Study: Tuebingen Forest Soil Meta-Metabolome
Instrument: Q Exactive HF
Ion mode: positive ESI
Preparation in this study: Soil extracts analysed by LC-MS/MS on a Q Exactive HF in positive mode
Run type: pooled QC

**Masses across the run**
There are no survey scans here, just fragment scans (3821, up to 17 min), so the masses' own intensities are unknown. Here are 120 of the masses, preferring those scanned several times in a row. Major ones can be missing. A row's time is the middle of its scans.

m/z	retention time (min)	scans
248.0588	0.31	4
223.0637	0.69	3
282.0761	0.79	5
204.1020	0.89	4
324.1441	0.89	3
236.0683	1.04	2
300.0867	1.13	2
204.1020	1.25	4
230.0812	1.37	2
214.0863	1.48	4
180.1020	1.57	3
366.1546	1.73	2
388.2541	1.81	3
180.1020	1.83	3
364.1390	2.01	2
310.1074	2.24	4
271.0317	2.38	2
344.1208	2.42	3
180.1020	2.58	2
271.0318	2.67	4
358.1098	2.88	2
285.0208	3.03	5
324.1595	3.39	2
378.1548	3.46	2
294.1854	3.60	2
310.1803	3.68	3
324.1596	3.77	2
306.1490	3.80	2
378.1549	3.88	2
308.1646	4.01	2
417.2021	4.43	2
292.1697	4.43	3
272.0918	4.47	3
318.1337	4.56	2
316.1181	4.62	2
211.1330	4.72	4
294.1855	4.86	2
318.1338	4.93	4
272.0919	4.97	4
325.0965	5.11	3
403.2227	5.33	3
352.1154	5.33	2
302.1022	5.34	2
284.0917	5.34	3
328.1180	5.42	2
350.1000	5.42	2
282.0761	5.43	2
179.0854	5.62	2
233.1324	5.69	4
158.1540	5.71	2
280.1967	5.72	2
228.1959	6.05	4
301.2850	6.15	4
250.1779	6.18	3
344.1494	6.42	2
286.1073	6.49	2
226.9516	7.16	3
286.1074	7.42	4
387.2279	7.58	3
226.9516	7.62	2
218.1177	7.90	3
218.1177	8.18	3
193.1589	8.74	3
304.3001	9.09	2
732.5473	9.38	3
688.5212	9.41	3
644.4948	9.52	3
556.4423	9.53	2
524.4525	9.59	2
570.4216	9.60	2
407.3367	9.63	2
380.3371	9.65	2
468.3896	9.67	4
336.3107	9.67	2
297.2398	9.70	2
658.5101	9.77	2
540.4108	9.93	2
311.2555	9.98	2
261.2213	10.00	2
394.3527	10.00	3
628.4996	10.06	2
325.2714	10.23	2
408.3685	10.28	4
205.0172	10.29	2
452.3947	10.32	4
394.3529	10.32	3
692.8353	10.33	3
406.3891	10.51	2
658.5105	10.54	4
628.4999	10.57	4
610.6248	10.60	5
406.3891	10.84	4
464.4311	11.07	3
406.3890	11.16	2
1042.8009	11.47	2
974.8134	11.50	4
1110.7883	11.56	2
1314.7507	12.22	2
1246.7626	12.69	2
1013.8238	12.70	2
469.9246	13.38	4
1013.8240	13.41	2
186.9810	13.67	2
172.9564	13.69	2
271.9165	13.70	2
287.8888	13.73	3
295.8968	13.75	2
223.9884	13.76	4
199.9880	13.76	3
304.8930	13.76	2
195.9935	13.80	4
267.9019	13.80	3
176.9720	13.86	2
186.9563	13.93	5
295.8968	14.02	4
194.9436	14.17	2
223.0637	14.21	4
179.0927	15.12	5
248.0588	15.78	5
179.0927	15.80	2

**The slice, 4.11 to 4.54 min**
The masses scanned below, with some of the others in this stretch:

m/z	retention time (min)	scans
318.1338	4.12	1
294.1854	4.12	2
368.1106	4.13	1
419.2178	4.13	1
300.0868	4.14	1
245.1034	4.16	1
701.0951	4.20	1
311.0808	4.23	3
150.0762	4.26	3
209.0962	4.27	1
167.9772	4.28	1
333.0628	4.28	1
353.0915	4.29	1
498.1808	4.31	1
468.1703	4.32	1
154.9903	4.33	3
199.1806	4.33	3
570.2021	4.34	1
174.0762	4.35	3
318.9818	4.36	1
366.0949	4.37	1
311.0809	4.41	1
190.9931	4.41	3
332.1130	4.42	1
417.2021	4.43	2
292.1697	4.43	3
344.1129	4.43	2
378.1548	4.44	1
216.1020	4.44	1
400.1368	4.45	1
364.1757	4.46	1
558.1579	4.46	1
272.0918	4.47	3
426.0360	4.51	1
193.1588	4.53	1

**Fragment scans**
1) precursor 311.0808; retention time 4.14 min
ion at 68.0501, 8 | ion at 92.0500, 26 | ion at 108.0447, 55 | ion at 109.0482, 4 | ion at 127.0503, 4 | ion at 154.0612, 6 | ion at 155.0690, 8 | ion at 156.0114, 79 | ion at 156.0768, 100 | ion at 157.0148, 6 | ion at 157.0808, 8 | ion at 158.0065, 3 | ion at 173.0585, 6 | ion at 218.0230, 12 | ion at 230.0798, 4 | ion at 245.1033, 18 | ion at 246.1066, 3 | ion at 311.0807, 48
[M+H]+ of Sulfadimethoxine (C12H14N4O4S); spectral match. COc1cc(NS(=O)(=O)c2ccc(N)cc2)nc(OC)n1 Alternative with the same formula: Sulfadoxine (COc1ncnc(NS(=O)(=O)c2ccc(N)cc2)c1OC). Compound class: Benzene and substituted derivatives.
Assigned peaks: 68.0501 C4H6N+; 92.0500 C6H6N+; 108.0447 C6H6NO+; 127.0503 C5H7N2O2+; 154.0612 C6H8N3O2+; 156.0114 C6H6NO2S+; 156.0768 C6H10N3O2+; 218.0230 C6H8N3O4S+; 245.1033 C12H13N4O2+; 311.0807 C12H15N4O4S+ precursor

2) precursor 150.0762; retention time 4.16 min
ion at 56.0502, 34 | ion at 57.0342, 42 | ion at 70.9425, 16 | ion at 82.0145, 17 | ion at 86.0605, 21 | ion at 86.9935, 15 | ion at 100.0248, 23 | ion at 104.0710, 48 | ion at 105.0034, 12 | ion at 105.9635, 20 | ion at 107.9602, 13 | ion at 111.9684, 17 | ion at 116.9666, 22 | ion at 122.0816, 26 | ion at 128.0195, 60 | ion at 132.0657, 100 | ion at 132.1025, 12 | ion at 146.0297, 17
Ion C5H12NO4+, likely [M+H]+ of C5H11NO4; structure open.
Assigned peaks: 56.0502 C3H6N+; 57.0342 C3H5O+; 86.0605 C4H8NO+; 104.0710 C4H10NO2+; 122.0816 C4H12NO3+; 132.0657 C5H10NO3+

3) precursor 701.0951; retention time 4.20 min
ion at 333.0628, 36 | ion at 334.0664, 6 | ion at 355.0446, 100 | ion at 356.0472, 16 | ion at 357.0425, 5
Ranked ion formulas (unconfirmed): C18H31N4O21P2+, score 0.10. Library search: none.

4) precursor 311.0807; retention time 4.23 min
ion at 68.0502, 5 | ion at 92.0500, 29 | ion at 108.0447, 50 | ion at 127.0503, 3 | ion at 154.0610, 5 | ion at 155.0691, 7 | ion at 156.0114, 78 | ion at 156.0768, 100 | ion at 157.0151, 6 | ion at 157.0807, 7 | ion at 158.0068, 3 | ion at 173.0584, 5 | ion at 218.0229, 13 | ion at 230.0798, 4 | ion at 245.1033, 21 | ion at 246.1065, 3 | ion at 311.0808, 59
Putatively Sulfadimethoxine (C12H14N4O4S, [M+H]+): COc1cc(NS(=O)(=O)c2ccc(N)cc2)nc(OC)n1 The isomer Sulfadoxine (COc1ncnc(NS(=O)(=O)c2ccc(N)cc2)c1OC) fits about as well. Class: Benzenoids > Benzene and substituted derivatives.
Assigned peaks: 68.0502 C4H6N+; 92.0500 C6H6N+; 108.0447 C6H6NO+; 127.0503 C5H7N2O2+; 154.0610 C6H8N3O2+; 156.0114 C6H6NO2S+; 156.0768 C6H10N3O2+; 218.0229 C6H8N3O4S+; 245.1033 C12H13N4O2+; 311.0808 C12H15N4O4S+ precursor

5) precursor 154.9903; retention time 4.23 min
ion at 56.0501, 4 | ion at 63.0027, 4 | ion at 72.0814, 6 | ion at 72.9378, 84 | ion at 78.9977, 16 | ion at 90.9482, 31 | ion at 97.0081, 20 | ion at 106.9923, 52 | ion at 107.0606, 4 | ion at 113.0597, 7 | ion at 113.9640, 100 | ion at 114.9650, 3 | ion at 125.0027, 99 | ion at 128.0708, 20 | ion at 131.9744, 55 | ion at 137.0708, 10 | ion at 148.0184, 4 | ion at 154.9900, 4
Likely iron adduct ion: FeC4H7N2O+.

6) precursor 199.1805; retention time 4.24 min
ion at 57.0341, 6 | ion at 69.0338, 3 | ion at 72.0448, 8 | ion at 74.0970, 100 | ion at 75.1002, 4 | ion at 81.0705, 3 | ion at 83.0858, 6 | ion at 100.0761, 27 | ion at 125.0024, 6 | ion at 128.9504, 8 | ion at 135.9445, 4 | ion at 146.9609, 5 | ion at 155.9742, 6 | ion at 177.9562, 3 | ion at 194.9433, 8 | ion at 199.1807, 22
Ion C11H23N2O+, likely [M+H]+ of C11H22N2O; structure open. Class: Organic carbonic acids and derivatives.
Candidates for C11H22N2O [M+H]+, with the chance of each: 45% 3-cyclohexyl-1,1-diethylurea, CCN(CC)C(=O)NC1CCCCC1; 55% something else
Assigned peaks: 57.0341 C3H5O+; 72.0448 C3H6NO+; 74.0970 C4H12N+; 83.0858 C6H11+; 100.0761 C5H10NO+; 199.1807 C11H23N2O+ precursor

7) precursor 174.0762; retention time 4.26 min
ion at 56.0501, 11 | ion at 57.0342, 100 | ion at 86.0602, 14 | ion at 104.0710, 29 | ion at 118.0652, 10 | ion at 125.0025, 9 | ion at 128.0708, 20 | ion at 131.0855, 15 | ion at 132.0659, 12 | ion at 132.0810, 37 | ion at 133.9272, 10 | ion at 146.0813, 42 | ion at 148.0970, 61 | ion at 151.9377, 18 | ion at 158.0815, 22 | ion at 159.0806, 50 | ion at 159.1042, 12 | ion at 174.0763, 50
Ion formula C7H12NO4+; adduct and structure open.
Assigned peaks: 56.0501 C3H6N+; 57.0342 C3H5O+; 86.0602 C4H8NO+; 104.0710 C4H10NO2+; 128.0708 C6H10NO2+; 132.0659 C5H10NO3+; 146.0813 C6H12NO3+; 174.0763 C7H12NO4+ precursor

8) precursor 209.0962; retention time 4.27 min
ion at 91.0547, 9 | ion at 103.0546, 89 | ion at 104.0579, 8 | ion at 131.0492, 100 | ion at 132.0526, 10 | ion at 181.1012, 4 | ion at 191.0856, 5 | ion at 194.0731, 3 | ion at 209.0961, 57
Ion C15H13O+, likely [M+H]+ of C15H12O; structure open.
Candidates for C15H12O [M+H]+, with the chance of each: 9% Chalcone, O=C(C=Cc1ccccc1)c1ccccc1; 8% 3,3-diphenylprop-1-en-1-one, O=C=CC(c1ccccc1)c1ccccc1; 83% something else
Assigned peaks: 91.0547 C7H7+; 103.0546 C8H7+; 131.0492 C9H7O+; 191.0856 C15H11+; 209.0961 C15H13O+ precursor

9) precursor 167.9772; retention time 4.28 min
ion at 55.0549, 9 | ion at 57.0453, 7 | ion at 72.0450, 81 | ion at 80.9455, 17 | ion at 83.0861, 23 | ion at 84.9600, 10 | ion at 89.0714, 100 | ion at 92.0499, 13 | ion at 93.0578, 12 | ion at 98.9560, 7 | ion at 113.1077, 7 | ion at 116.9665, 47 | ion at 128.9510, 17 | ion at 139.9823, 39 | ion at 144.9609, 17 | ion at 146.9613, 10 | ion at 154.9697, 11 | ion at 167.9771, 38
Precursor loses CO to 139.9823. No formula scored well. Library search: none.

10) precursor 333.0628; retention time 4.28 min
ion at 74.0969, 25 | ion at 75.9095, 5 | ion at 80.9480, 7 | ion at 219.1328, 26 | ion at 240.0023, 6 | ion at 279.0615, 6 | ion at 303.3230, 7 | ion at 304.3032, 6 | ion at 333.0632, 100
Ion formula C12H14N4NaO4S+; adduct and structure open. This ion alone may not settle the call.

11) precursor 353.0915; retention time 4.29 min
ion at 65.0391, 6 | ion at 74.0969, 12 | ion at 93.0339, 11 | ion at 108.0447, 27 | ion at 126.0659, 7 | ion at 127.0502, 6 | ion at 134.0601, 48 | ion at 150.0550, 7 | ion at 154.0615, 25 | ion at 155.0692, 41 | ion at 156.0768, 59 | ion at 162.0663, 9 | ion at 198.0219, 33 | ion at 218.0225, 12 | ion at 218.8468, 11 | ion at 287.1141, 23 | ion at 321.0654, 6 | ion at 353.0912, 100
Putatively N4-Acetylsulfadimethoxine (C14H16N4O5S, [M+H]+): COc1cc(OC)nc(NS(=O)(=O)c2ccc(NC(C)=O)cc2)n1 Stereochemistry is not determined. (Benzenoids > Benzene and substituted derivatives).
Assigned peaks: 65.0391 C5H5+; 93.0339 C6H5O+; 108.0447 C6H6NO+; 126.0659 C5H8N3O+; 127.0502 C5H7N2O2+; 134.0601 C8H8NO+; 150.0550 C8H8NO2+; 154.0615 C6H8N3O2+; 155.0692 C6H9N3O2+•; 156.0768 C6H10N3O2+; 162.0663 C8H8N3O+; 198.0219 C8H8NO3S+; 287.1141 C14H15N4O3+; 321.0654 C13H13N4O4S+; 353.0912 C14H17N4O5S+ precursor

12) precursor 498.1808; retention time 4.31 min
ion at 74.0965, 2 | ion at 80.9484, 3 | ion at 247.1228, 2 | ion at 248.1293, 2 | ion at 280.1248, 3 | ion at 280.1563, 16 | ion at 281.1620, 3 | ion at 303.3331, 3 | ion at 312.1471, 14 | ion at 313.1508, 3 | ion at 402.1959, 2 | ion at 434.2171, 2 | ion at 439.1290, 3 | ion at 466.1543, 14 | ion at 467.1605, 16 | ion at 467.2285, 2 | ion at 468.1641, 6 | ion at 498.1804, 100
Precursor loses CH4O to 466.1543. Small ions: 74.0965 C4H12N+. No formula scored well. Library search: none.

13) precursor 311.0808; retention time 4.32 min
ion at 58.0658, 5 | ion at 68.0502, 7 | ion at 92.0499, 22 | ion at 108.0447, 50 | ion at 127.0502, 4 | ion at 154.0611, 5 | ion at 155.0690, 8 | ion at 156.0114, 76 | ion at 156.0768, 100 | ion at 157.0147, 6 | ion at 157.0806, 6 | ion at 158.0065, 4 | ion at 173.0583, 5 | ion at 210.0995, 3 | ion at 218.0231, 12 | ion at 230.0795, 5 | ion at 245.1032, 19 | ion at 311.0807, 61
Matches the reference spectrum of Sulfadimethoxine. Formula C12H14N4O4S, ion [M+H]+, structure COc1cc(NS(=O)(=O)c2ccc(N)cc2)nc(OC)n1. Ambiguous: Sulfadoxine (COc1ncnc(NS(=O)(=O)c2ccc(N)cc2)c1OC) fits too. Compound class: Benzene and substituted derivatives.
Assigned peaks: 68.0502 C4H6N+; 92.0499 C6H6N+; 108.0447 C6H6NO+; 127.0502 C5H7N2O2+; 154.0611 C6H8N3O2+; 156.0114 C6H6NO2S+; 156.0768 C6H10N3O2+; 218.0231 C6H8N3O4S+; 245.1032 C12H13N4O2+; 311.0807 C12H15N4O4S+ precursor

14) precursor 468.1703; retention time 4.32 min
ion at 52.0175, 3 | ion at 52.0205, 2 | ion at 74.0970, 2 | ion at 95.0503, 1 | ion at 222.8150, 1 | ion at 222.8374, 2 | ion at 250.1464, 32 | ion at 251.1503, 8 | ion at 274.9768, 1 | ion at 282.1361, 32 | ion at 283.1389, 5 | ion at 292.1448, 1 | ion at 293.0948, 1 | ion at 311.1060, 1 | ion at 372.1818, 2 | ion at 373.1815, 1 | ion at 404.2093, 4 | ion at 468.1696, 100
Small ions: 74.0970 C4H12N+. No formula scored well. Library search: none.

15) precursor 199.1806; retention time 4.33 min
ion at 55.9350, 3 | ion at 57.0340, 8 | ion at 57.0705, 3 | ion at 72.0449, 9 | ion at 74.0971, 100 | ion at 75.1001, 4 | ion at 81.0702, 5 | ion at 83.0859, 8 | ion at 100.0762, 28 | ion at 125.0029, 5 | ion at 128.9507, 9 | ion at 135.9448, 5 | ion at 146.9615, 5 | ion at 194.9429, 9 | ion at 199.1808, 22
Ion C11H23N2O+, likely [M+H]+ of C11H22N2O; structure open. Class: Organic carbonic acids and derivatives.
Candidates for C11H22N2O [M+H]+, with the chance of each: 45% 3-cyclohexyl-1,1-diethylurea, CCN(CC)C(=O)NC1CCCCC1; 55% something else
Assigned peaks: 57.0340 C3H5O+; 72.0449 C3H6NO+; 74.0971 C4H12N+; 81.0702 C6H9+; 83.0859 C6H11+; 100.0762 C5H10NO+; 199.1808 C11H23N2O+ precursor

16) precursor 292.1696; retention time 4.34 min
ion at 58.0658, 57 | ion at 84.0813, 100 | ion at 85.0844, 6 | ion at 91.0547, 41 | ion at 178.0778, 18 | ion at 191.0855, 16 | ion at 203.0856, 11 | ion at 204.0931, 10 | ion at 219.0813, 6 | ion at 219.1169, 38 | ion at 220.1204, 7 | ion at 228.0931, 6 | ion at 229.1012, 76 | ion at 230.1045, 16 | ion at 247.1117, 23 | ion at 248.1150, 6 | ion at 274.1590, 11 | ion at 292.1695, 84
Ion C20H22NO+, likely [M+H]+ of C20H21NO; structure open. Class: Dibenzocycloheptenes.
Candidates for C20H21NO [M+H]+, with the chance of each: 24% CN(C)CCC=C1c2ccccc2C2OC2c2ccccc21; 14% CN(C)CCC=C1c2ccccc2CC(=O)c2ccccc21 (in silico); 62% something else
Assigned peaks: 58.0658 C3H8N+; 84.0813 C5H10N+; 91.0547 C7H7+; 178.0778 C14H10+•; 191.0855 C15H11+; 203.0856 C16H11+; 219.0813 C16H11O+; 219.1169 C17H15+; 229.1012 C18H13+; 247.1117 C18H15O+; 274.1590 C20H20N+; 292.1695 C20H22NO+ precursor

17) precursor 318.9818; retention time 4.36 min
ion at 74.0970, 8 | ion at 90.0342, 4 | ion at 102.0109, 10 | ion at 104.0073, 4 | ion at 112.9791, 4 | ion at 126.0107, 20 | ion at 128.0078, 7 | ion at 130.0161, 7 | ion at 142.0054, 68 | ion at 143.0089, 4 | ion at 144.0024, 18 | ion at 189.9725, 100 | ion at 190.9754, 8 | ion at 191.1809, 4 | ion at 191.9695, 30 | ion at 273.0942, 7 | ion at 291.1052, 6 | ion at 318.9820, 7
Ion C10H9Cl2N4O2S+, likely [M+H]+ of C10H8Cl2N4O2S; structure open. Class: Benzene and substituted derivatives.
Candidates for C10H8Cl2N4O2S [M+H]+, with the chance of each: 15% Nc1ccc(S(=O)(=O)Nc2ccc(Cl)nn2)cc1Cl (in silico); 5% Nc1ccc(S(=O)(=O)Nc2cncc(Cl)n2)cc1Cl (in silico); 80% something else
Assigned peaks: 90.0342 C6H4N+; 102.0109 C4H5ClN+; 112.9791 C5H2ClO+; 126.0107 C6H5ClN+; 130.0161 C4H5ClN3+; 142.0054 C6H5ClNO+; 189.9725 C6H5ClNO2S+; 318.9820 C10H9Cl2N4O2S+ precursor

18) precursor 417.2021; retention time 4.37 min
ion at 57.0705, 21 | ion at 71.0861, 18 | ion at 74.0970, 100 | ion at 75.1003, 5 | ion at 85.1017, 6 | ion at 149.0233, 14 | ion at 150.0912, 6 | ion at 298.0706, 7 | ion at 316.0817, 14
Small ions: 150.0912 C9H12NO+, 149.0233 C8H5O3+, 85.1017 C6H13+, 74.0970 C4H12N+. Ranked ion formulas (unconfirmed): C22H29N2O6+, score 0.47. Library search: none.

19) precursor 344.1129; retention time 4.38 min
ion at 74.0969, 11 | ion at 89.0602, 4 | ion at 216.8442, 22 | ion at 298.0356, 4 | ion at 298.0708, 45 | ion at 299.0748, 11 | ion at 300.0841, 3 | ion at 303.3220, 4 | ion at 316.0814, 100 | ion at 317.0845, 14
Ion C18H18NO6+, likely [M+H]+ of C18H17NO6; structure open.
Assigned peaks: 89.0602 C4H9O2+; 298.0708 C16H12NO5+; 316.0814 C16H14NO6+

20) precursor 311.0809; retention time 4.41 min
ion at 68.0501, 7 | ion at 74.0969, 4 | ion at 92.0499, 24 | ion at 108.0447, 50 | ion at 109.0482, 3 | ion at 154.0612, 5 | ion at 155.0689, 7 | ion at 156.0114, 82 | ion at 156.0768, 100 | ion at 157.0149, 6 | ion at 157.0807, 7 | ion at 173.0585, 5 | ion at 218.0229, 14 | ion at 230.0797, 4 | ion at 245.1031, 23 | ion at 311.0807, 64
Neutral formula C12H14N4O4S ([M+H]+); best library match Sulfadimethoxine, SMILES COc1cc(NS(=O)(=O)c2ccc(N)cc2)nc(OC)n1. Ambiguous: Sulfadoxine (COc1ncnc(NS(=O)(=O)c2ccc(N)cc2)c1OC) fits too. Belongs to Benzenoids > Benzene and substituted derivatives.
Assigned peaks: 68.0501 C4H6N+; 92.0499 C6H6N+; 108.0447 C6H6NO+; 154.0612 C6H8N3O2+; 156.0114 C6H6NO2S+; 156.0768 C6H10N3O2+; 218.0229 C6H8N3O4S+; 245.1031 C12H13N4O2+; 311.0807 C12H15N4O4S+ precursor

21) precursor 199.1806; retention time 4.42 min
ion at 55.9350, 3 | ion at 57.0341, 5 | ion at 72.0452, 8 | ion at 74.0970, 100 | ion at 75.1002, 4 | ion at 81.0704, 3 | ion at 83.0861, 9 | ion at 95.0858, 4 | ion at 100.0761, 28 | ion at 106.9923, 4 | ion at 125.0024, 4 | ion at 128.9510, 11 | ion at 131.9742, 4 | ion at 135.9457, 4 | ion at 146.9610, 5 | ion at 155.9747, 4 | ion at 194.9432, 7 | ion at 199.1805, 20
Ion C11H23N2O+, likely [M+H]+ of C11H22N2O; structure open. Class: Organic carbonic acids and derivatives.
Candidates for C11H22N2O [M+H]+, with the chance of each: 45% 3-cyclohexyl-1,1-diethylurea, CCN(CC)C(=O)NC1CCCCC1; 55% something else
Assigned peaks: 57.0341 C3H5O+; 72.0452 C3H6NO+; 74.0970 C4H12N+; 83.0861 C6H11+; 100.0761 C5H10NO+; 199.1805 C11H23N2O+ precursor

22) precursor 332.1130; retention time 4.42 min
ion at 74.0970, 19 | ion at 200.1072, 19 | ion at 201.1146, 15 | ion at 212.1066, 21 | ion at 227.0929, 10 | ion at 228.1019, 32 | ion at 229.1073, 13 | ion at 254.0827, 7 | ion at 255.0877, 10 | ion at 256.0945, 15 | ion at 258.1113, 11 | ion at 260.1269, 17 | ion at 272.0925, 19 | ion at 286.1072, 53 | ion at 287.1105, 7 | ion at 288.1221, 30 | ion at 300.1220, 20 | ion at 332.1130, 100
Ion formula C17H18NO6+; adduct and structure open.
Assigned peaks: 200.1072 C13H14NO+; 201.1146 C13H15NO+•; 212.1066 C14H14NO+; 228.1019 C14H14NO2+; 255.0877 C12H15O6+; 272.0925 C15H14NO4+; 286.1072 C16H16NO4+; 332.1130 C17H18NO6+ precursor

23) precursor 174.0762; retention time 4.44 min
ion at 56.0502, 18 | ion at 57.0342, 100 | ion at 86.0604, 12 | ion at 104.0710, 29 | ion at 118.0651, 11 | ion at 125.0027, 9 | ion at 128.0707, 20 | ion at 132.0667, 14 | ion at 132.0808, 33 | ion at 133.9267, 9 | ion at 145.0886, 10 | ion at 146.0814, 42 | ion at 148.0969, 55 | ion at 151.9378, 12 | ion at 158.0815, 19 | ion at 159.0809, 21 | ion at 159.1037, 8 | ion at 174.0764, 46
Ion formula C7H12NO4+; adduct and structure open.
Assigned peaks: 56.0502 C3H6N+; 57.0342 C3H5O+; 86.0604 C4H8NO+; 104.0710 C4H10NO2+; 128.0707 C6H10NO2+; 132.0667 C5H10NO3+; 146.0814 C6H12NO3+; 174.0764 C7H12NO4+ precursor

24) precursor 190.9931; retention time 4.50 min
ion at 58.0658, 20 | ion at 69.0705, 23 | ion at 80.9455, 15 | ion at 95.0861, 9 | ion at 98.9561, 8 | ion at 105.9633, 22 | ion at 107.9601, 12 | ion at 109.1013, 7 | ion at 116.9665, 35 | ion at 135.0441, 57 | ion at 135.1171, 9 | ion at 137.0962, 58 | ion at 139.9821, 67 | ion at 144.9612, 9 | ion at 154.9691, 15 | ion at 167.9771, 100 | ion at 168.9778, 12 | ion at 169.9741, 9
Likely inorganic or metal-containing ion.

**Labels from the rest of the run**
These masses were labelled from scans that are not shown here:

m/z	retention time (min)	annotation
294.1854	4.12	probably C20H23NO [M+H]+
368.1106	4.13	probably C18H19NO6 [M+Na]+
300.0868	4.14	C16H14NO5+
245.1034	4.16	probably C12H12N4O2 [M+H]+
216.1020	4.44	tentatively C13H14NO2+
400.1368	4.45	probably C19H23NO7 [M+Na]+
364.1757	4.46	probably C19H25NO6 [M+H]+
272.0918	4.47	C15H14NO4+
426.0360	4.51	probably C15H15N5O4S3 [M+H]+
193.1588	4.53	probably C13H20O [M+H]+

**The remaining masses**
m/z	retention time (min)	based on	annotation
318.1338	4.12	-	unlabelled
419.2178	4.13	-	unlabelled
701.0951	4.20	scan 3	unlabelled
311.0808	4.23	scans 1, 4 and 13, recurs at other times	putatively Sulfadimethoxine or an isomer, C12H14N4O4S [M+H]+, often an added standard (perhaps background, or a peak's tail)
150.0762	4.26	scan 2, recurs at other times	probably C5H11NO4 [M+H]+ (perhaps background, or a peak's tail)
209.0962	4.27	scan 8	probably C15H12O [M+H]+
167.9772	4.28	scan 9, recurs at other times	unlabelled (perhaps background, or a peak's tail)
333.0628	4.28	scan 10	probably C12H14N4NaO4S+
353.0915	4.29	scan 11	putatively N4-Acetylsulfadimethoxine, C14H16N4O5S [M+H]+
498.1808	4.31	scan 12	unlabelled
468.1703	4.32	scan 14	unlabelled
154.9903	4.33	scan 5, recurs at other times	probably an iron adduct ion (perhaps background, or a peak's tail)
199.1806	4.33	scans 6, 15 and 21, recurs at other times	probably C11H22N2O [M+H]+ (perhaps background, or a peak's tail)
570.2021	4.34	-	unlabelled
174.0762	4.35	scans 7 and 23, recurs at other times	C7H12NO4+ (perhaps background, or a peak's tail)
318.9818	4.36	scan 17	probably C10H8Cl2N4O2S [M+H]+
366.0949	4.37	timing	probably [M+Na]+ of the molecule that gives 344.1129 (C18H17NO6)
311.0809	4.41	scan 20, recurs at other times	putatively Sulfadimethoxine or an isomer, C12H14N4O4S [M+H]+, often an added standard (perhaps background, or a peak's tail)
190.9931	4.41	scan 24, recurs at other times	probably an inorganic or metal-containing ion (perhaps background, or a peak's tail)
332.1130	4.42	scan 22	C17H18NO6+
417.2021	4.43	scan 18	unlabelled
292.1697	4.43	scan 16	probably C20H21NO [M+H]+
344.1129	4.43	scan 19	probably C18H17NO6 [M+H]+
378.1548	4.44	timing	probably [M+H]+ of the molecule that gives 400.1368 (C19H23NO7)
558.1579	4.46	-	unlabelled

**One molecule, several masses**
- At 4.43 min, 2 masses probably come from one molecule, C18H17NO6: 344.1129 [M+H]+ and 366.0949 [M+Na]+.
- At 4.45 min, 2 masses probably come from one molecule, C19H23NO7: 400.1368 [M+Na]+ and 378.1548 [M+H]+.